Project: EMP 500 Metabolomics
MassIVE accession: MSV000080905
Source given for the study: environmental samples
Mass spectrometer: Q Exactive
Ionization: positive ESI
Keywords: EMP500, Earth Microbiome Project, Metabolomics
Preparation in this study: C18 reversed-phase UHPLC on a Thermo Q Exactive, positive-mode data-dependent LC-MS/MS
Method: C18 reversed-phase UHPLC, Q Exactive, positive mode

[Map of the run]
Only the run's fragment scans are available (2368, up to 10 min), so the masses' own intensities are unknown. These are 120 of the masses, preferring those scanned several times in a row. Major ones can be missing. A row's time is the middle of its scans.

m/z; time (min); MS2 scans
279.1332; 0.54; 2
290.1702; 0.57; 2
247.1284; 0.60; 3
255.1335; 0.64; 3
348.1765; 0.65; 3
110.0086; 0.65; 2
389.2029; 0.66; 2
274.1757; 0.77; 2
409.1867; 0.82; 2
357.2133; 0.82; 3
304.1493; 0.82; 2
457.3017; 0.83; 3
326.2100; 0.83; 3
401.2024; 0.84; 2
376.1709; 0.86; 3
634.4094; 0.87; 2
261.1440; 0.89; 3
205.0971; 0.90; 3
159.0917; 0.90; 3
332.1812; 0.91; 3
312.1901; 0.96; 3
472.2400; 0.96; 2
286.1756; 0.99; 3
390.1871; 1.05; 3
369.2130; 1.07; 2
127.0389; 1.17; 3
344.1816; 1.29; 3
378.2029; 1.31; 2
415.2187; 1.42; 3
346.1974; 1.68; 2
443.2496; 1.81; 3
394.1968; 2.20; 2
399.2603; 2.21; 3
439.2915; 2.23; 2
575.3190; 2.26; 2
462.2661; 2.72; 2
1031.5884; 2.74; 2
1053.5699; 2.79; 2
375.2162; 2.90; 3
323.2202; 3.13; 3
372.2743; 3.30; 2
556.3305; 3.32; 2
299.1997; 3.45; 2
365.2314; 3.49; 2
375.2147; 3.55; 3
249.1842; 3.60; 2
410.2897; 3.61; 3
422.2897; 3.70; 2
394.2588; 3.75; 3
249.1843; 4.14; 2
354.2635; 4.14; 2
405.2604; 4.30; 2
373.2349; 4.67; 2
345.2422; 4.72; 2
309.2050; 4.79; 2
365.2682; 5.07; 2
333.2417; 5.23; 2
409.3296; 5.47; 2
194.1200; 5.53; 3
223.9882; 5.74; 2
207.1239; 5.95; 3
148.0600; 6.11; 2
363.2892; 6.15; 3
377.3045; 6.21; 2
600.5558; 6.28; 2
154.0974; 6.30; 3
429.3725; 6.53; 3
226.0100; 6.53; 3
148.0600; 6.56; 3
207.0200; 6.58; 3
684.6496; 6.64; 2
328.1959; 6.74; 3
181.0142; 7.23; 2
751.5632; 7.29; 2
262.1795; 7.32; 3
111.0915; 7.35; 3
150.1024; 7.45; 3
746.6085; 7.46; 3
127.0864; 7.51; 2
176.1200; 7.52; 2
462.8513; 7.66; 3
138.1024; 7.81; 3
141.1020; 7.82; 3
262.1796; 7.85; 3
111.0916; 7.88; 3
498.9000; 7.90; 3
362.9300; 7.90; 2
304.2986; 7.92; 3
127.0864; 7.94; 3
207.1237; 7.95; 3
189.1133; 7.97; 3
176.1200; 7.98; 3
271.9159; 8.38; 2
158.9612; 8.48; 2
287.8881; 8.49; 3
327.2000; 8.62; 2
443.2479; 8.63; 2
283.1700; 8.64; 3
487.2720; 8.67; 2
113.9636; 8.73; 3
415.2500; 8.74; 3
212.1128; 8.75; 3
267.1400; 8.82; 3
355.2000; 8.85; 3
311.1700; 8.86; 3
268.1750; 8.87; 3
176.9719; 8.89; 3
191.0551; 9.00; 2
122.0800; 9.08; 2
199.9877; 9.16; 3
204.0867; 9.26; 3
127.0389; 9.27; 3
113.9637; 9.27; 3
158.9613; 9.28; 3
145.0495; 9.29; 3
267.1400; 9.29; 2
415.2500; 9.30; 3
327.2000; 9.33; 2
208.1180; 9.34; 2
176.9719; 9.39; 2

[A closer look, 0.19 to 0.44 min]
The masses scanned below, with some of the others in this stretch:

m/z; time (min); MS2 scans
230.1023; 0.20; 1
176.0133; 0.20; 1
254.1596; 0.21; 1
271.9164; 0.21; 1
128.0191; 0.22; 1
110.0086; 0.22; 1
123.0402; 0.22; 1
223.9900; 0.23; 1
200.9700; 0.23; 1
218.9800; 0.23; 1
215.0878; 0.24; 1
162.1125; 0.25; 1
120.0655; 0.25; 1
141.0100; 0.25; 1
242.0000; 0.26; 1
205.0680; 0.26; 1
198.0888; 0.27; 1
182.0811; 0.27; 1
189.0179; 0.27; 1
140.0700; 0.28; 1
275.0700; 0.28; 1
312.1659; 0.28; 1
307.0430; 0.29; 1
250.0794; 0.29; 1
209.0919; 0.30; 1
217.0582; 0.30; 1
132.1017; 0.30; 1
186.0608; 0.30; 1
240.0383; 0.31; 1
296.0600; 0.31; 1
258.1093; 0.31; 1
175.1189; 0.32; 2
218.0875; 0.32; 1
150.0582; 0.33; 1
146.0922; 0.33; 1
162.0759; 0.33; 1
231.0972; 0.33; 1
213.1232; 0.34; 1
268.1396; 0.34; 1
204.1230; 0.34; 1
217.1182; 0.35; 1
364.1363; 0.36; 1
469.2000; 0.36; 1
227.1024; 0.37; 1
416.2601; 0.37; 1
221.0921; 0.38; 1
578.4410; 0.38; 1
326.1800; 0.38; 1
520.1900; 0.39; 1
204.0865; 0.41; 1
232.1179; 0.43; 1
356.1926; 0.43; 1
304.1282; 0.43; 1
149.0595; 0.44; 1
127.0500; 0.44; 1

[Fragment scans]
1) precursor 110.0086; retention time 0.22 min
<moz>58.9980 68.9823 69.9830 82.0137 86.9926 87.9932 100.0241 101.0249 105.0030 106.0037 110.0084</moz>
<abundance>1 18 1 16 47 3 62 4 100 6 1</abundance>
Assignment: Probably not a sample metabolite as such: magnesium adduct ion, MgC3H4NO2+. (p = 0.96)

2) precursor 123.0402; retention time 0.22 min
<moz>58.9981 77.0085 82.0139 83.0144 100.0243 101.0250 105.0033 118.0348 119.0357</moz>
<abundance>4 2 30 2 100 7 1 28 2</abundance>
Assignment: Probably not a sample metabolite as such: magnesium adduct ion, MgC4H7N2O+. (p = 0.89)

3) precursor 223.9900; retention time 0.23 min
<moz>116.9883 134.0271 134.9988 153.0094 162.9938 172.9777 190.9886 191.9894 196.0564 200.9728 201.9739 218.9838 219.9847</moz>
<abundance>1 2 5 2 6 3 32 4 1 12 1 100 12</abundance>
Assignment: Reads as metal adduct ion. (p = 0.58)

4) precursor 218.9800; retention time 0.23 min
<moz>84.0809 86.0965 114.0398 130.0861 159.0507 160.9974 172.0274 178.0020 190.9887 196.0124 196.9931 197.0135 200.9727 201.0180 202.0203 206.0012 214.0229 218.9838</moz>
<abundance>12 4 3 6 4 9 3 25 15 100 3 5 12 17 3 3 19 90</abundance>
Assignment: Reads as inorganic or metal-containing ion. A better scan would help confirm this. (p = 0.78)

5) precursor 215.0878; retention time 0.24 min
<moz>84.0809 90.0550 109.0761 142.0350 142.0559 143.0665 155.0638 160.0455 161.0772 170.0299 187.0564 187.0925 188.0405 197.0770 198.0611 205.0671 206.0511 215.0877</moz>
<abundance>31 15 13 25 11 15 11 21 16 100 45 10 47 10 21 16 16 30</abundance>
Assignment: Losses from the precursor: NH3 to 198.0611, C2H4 to 187.0564, C2H7N to 170.0299. No formula scored well. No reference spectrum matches.

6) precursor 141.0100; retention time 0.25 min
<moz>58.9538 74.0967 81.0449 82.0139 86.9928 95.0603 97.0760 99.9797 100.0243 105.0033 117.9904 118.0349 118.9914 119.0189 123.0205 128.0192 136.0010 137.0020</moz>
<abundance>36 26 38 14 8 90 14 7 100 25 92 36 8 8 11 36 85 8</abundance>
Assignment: Fragments with one fitting formula: 81.0449 C4H5N2+. No formula scored well. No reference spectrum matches.

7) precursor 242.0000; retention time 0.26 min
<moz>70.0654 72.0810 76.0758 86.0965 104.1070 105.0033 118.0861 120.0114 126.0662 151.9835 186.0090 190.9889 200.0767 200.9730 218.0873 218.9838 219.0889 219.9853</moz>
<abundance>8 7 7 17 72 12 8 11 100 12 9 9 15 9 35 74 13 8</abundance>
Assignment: Reads as inorganic or metal-containing ion. A better scan would help confirm this. (p = 0.78)

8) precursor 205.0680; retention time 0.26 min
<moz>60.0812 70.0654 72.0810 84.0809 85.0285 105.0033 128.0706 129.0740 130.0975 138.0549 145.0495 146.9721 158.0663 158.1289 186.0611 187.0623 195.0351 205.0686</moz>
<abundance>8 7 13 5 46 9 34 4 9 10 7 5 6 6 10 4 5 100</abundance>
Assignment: Fragments with one fitting formula: 138.0549 C7H8NO2+, 128.0706 C6H10NO2+, 84.0809 C5H10N+, 70.0654 C4H8N+. No formula scored well. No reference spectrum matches.

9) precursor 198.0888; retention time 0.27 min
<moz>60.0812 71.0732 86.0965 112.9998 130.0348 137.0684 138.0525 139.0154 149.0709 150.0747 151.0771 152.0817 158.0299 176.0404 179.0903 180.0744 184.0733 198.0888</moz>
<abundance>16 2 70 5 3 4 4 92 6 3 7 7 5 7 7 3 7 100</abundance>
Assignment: The ion is C6H17NO4P+. (p = 1.00).
Assigned peaks:
  198.0888 = C6H17NO4P+ precursor
  184.0733 = C5H15NO4P+ (loss of CH2)
  139.0154 = C3H8O4P+ (loss of C3H9N)
  112.9998 = CH6O4P+ (loss of C5H11N)
  86.0965 = C5H12N+ (loss of CH5O4P)
  60.0812 = C3H10N+ (loss of C3H7O4P)

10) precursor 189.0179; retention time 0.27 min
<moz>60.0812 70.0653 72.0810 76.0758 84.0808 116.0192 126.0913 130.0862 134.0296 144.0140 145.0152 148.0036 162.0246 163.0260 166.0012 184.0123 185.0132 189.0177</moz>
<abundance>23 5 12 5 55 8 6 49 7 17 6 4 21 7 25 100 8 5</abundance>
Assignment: No formula scored well. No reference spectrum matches.

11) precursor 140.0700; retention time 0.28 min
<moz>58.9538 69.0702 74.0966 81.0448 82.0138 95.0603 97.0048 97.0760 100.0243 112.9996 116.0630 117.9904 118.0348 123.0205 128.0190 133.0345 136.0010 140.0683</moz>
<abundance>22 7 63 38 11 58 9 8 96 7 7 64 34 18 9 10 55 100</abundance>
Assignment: Fragments with one fitting formula: 95.0603 C5H7N2+, 81.0448 C4H5N2+, 74.0966 C4H12N+, 69.0702 C5H9+. No formula scored well. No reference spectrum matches.

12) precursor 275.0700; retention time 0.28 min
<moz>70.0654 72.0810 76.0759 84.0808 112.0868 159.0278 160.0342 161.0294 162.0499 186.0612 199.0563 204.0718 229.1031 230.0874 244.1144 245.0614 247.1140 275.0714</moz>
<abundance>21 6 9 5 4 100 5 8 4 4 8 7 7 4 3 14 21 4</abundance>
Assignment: Fragments with one fitting formula: 76.0759 C3H10NO+, 72.0810 C4H10N+, 70.0654 C4H8N+. No formula scored well. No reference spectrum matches.

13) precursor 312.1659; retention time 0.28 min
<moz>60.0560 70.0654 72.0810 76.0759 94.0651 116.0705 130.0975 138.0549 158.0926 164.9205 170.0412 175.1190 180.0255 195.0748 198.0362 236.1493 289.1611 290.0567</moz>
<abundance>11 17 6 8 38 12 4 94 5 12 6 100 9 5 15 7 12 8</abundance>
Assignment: Ion formula probably C13H22N5O4+. Another ion of the same compound would help confirm this. (p = 0.52).
Assigned peaks:
  236.1493 = C11H18N5O+ (loss of C2H4O3)
  175.1190 = C6H15N4O2+ (loss of C7H7NO2)
  158.0926 = C6H12N3O2+ (loss of C7H10N2O2)
  138.0549 = C7H8NO2+ (loss of C6H14N4O2)
  130.0975 = C5H12N3O+ (loss of C8H10N2O3)
  116.0705 = C5H10NO2+ (loss of C8H12N4O2)
  94.0651 = C6H8N+
  76.0759 = C3H10NO+
  72.0810 = C4H10N+
  70.0654 = C4H8N+

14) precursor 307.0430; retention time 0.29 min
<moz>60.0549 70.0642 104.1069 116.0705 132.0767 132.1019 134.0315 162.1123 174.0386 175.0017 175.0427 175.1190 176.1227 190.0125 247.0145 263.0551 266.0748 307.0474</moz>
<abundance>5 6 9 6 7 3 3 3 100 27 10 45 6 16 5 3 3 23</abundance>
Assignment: Losses from the precursor: C5H8O4 to 175.0017. Fragments with one fitting formula: 116.0705 C5H10NO2+, 104.1069 C5H14NO+. No formula scored well. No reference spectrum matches.

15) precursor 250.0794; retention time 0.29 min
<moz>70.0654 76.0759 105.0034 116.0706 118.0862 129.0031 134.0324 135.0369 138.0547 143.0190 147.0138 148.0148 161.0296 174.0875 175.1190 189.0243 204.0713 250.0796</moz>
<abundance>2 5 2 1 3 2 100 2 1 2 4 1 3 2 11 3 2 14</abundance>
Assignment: Ion C9H13N3NaO4+, likely [M+Na]+ of C9H13N3O4; structure open. (p = 0.82).
Possible structures for C9H13N3O4 [M+Na]+ (probability):
  Deoxycytidine, N=c1ccn(C2CC(O)C(CO)O2)c(O)n1, p=0.13
  other, p=0.87
Assigned peaks:
  250.0796 = C9H13N3NaO4+ precursor
  134.0324 = C4H5N3NaO+ (loss of C5H8O3)
  76.0759 = C3H10NO+ (loss of C6H3N2NaO3)

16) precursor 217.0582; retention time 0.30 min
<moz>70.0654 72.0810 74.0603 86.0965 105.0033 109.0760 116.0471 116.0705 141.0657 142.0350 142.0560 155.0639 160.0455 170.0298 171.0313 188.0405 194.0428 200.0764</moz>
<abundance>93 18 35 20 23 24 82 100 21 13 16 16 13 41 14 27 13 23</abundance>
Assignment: Ion formula probably C9H10N2NaO3+.

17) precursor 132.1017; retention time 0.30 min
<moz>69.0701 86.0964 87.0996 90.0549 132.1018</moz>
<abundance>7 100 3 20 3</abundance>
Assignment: Tentatively Leucine, CC(C)CC(N)C(=O)O or a related isomer (C6H13NO2, [M+H]+). (p = 0.55).
Assigned peaks:
  132.1018 = C6H14NO2+ precursor
  90.0549 = C3H8NO2+ (loss of C3H6)
  86.0964 = C5H12N+ (loss of CH2O2)
  69.0701 = C5H9+ (loss of CH5NO2)

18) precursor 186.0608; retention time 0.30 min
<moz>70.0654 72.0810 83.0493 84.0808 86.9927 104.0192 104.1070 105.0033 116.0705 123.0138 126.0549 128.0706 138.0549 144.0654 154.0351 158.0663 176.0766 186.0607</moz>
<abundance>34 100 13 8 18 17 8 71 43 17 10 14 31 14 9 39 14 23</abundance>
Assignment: Losses from the precursor: CO to 158.0663. Fragments with one fitting formula: 116.0705 C5H10NO2+. No formula scored well. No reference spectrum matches.

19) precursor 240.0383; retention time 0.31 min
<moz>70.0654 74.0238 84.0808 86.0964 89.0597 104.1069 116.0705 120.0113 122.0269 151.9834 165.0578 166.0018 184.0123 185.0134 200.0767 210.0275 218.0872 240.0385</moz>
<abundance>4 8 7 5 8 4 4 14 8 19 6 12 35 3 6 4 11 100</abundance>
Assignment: Losses from the precursor: CH2O to 210.0275. Fragments with one fitting formula: 89.0597 C4H9O2+, 74.0238 C2H4NO2+. No formula scored well. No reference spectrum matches.

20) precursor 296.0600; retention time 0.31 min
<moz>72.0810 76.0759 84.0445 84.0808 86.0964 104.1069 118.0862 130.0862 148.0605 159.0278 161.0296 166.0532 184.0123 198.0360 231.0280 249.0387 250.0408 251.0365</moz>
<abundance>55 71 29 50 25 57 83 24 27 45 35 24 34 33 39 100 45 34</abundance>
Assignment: Fragments with one fitting formula: 86.0964 C5H12N+, 84.0808 C5H10N+, 84.0445 C4H6NO+, 76.0759 C3H10NO+, 72.0810 C4H10N+. No formula scored well. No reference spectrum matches.

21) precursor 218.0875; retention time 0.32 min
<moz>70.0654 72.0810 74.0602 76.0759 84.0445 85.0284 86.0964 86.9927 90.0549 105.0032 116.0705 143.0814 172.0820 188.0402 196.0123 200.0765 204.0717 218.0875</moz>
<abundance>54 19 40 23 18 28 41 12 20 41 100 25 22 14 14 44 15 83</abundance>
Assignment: Losses from the precursor: H2O to 200.0765, CH2O2 to 172.0820. No formula scored well. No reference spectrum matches.

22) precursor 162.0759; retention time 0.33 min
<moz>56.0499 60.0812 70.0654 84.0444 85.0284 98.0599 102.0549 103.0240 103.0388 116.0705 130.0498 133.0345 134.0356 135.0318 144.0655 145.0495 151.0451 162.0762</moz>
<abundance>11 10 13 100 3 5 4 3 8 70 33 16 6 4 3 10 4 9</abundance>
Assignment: [M+H]+ of C6H11NO4, probably Glutamic acid gamma methyl ester, COC(=O)CCC(N)C(=O)O. (p = 0.85).
Possible structures for C6H11NO4 [M+H]+ (probability):
  Glutamic acid gamma methyl ester, COC(=O)CCC(N)C(=O)O, p=0.85
  other, p=0.15
Assigned peaks:
  162.0762 = C6H12NO4+ precursor
  145.0495 = C6H9O4+ (loss of NH3)
  130.0498 = C5H8NO3+ (loss of CH4O)
  116.0705 = C5H10NO2+ (loss of CH2O2)
  103.0388 = C4H7O3+ (loss of C2H5NO)
  98.0599 = C5H8NO+ (loss of CH2O2 + H2O)
  84.0444 = C4H6NO+ (loss of C2H6O3)
  70.0654 = C4H8N+ (loss of C2H4O4)
  60.0812 = C3H10N+ (loss of C3H2O4)
  56.0499 = C3H6N+ (loss of C3H6O4)

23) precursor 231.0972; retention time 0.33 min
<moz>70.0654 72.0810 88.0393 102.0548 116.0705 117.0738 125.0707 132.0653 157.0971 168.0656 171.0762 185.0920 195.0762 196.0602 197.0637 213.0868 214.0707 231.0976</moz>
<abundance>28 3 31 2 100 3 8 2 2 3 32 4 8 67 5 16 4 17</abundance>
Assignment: Tentatively Aspartyl-proline, NC(CC(=O)O)C(=O)N1CCCC1C(=O)O or a related isomer (C9H14N2O5, [M+H]+). (p = 0.67).
Assigned peaks:
  231.0976 = C9H15N2O5+ precursor
  213.0868 = C9H13N2O4+ (loss of H2O)
  196.0602 = C9H10NO4+ (loss of H2O + NH3)
  195.0762 = C9H11N2O3+ (loss of 2 H2O)
  171.0762 = C7H11N2O3+ (loss of C2H4O2)
  125.0707 = C6H9N2O+ (loss of C3H6O4)
  116.0705 = C5H10NO2+ (loss of C4H5NO3)
  88.0393 = C3H6NO2+ (loss of C6H9NO3)
  70.0654 = C4H8N+ (loss of C5H7NO5)

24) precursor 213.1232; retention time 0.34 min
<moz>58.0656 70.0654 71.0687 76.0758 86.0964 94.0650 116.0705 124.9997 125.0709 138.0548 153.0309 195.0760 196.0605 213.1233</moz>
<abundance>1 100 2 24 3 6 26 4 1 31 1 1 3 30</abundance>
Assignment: Likely Pro-Pro, O=C(O)C1CCCN1C(=O)C1CCCN1 or a close isomer (C10H16N2O3, [M+H]+). (p = 0.73).
Assigned peaks:
  213.1233 = C10H17N2O3+ precursor
  138.0548 = C7H8NO2+ (loss of C3H9NO)
  116.0705 = C5H10NO2+ (loss of C5H7NO)
  94.0650 = C6H8N+ (loss of C4H9NO3)
  76.0758 = C3H10NO+ (loss of C7H7NO2)
  70.0654 = C4H8N+ (loss of C6H9NO3)

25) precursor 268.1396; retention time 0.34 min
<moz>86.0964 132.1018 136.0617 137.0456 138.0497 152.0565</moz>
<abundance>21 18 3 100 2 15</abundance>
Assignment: Ion C11H18N5O3+, likely [M+H]+ of C11H17N5O3; structure open. (p = 0.90). Likely class: Carboxylic acids and derivatives.
Assigned peaks:
  152.0565 = C5H6N5O+ (loss of C6H12O2)
  137.0456 = C5H5N4O+ (loss of C6H13NO2)
  132.1018 = C6H14NO2+ (loss of C5H4N4O)
  86.0964 = C5H12N+ (loss of C6H6N4O3)

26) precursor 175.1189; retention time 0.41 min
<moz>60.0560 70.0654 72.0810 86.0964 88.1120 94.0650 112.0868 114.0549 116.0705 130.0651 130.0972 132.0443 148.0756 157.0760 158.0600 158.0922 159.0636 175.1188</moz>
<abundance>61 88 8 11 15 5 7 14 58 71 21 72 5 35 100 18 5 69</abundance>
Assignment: The ion is C6H15N4O2+. A better scan would help confirm this. (p = 0.98).
Assigned peaks:
  175.1188 = C6H15N4O2+ precursor
  158.0922 = C6H12N3O2+ (loss of NH3)
  130.0972 = C5H12N3O+ (loss of CH3NO)
  116.0705 = C5H10NO2+ (loss of CH5N3)
  114.0549 = C5H8NO2+ (loss of CH7N3)
  112.0868 = C5H10N3+ (loss of CH5NO2)
  88.1120 = C5H14N+ (loss of CHN3O2)
  86.0964 = C5H12N+ (loss of CH3N3O2)
  72.0810 = C4H10N+ (loss of C2H5N3O2)
  70.0654 = C4H8N+ (loss of C2H7N3O2)

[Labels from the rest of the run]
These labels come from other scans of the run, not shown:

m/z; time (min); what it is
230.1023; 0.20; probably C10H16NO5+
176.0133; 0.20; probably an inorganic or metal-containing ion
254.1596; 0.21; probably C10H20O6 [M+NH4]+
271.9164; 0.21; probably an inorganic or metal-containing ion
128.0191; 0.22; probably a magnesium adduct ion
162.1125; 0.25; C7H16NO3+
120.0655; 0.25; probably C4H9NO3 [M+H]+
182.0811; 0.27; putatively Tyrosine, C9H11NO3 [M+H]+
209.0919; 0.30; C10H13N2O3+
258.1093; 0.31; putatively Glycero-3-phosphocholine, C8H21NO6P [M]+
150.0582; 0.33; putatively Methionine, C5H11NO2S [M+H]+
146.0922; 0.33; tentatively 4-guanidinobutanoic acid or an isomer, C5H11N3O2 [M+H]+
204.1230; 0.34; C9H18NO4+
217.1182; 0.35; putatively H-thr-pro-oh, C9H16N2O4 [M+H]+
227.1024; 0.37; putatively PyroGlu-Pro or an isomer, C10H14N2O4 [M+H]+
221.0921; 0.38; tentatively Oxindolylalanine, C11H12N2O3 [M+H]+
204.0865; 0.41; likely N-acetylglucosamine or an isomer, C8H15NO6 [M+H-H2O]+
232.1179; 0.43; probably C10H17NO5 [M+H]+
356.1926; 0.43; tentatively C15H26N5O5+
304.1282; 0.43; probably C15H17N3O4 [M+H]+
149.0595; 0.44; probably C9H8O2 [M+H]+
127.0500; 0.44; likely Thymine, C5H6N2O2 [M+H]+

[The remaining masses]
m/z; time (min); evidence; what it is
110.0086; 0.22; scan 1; probably a magnesium adduct ion
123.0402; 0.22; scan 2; probably a magnesium adduct ion
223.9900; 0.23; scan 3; probably a metal adduct ion
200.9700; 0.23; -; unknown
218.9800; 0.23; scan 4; probably an inorganic or metal-containing ion
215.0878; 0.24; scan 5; unknown
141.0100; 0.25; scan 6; unknown
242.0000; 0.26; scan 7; probably an inorganic or metal-containing ion
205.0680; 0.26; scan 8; unknown
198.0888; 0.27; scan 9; C6H17NO4P+
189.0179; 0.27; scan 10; unknown
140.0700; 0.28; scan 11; unknown
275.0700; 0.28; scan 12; unknown
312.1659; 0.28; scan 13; tentatively C13H22N5O4+
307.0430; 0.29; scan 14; unknown
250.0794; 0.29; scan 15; probably C9H13N3O4 [M+Na]+
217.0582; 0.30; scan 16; tentatively C9H10N2NaO3+
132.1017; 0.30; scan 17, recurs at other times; tentatively Leucine or an isomer, C6H13NO2 [M+H]+ (perhaps background, or a peak's tail)
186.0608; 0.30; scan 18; unknown
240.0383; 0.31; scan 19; unknown
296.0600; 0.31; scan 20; unknown
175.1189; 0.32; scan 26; probably C6H15N4O2+
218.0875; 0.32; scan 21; unknown
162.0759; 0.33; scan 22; likely Glutamic acid gamma methyl ester, C6H11NO4 [M+H]+
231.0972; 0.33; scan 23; tentatively Aspartyl-proline or an isomer, C9H14N2O5 [M+H]+
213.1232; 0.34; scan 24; likely Pro-Pro or an isomer, C10H16N2O3 [M+H]+
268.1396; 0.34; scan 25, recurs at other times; probably C11H17N5O3 [M+H]+ (perhaps background, or a peak's tail)
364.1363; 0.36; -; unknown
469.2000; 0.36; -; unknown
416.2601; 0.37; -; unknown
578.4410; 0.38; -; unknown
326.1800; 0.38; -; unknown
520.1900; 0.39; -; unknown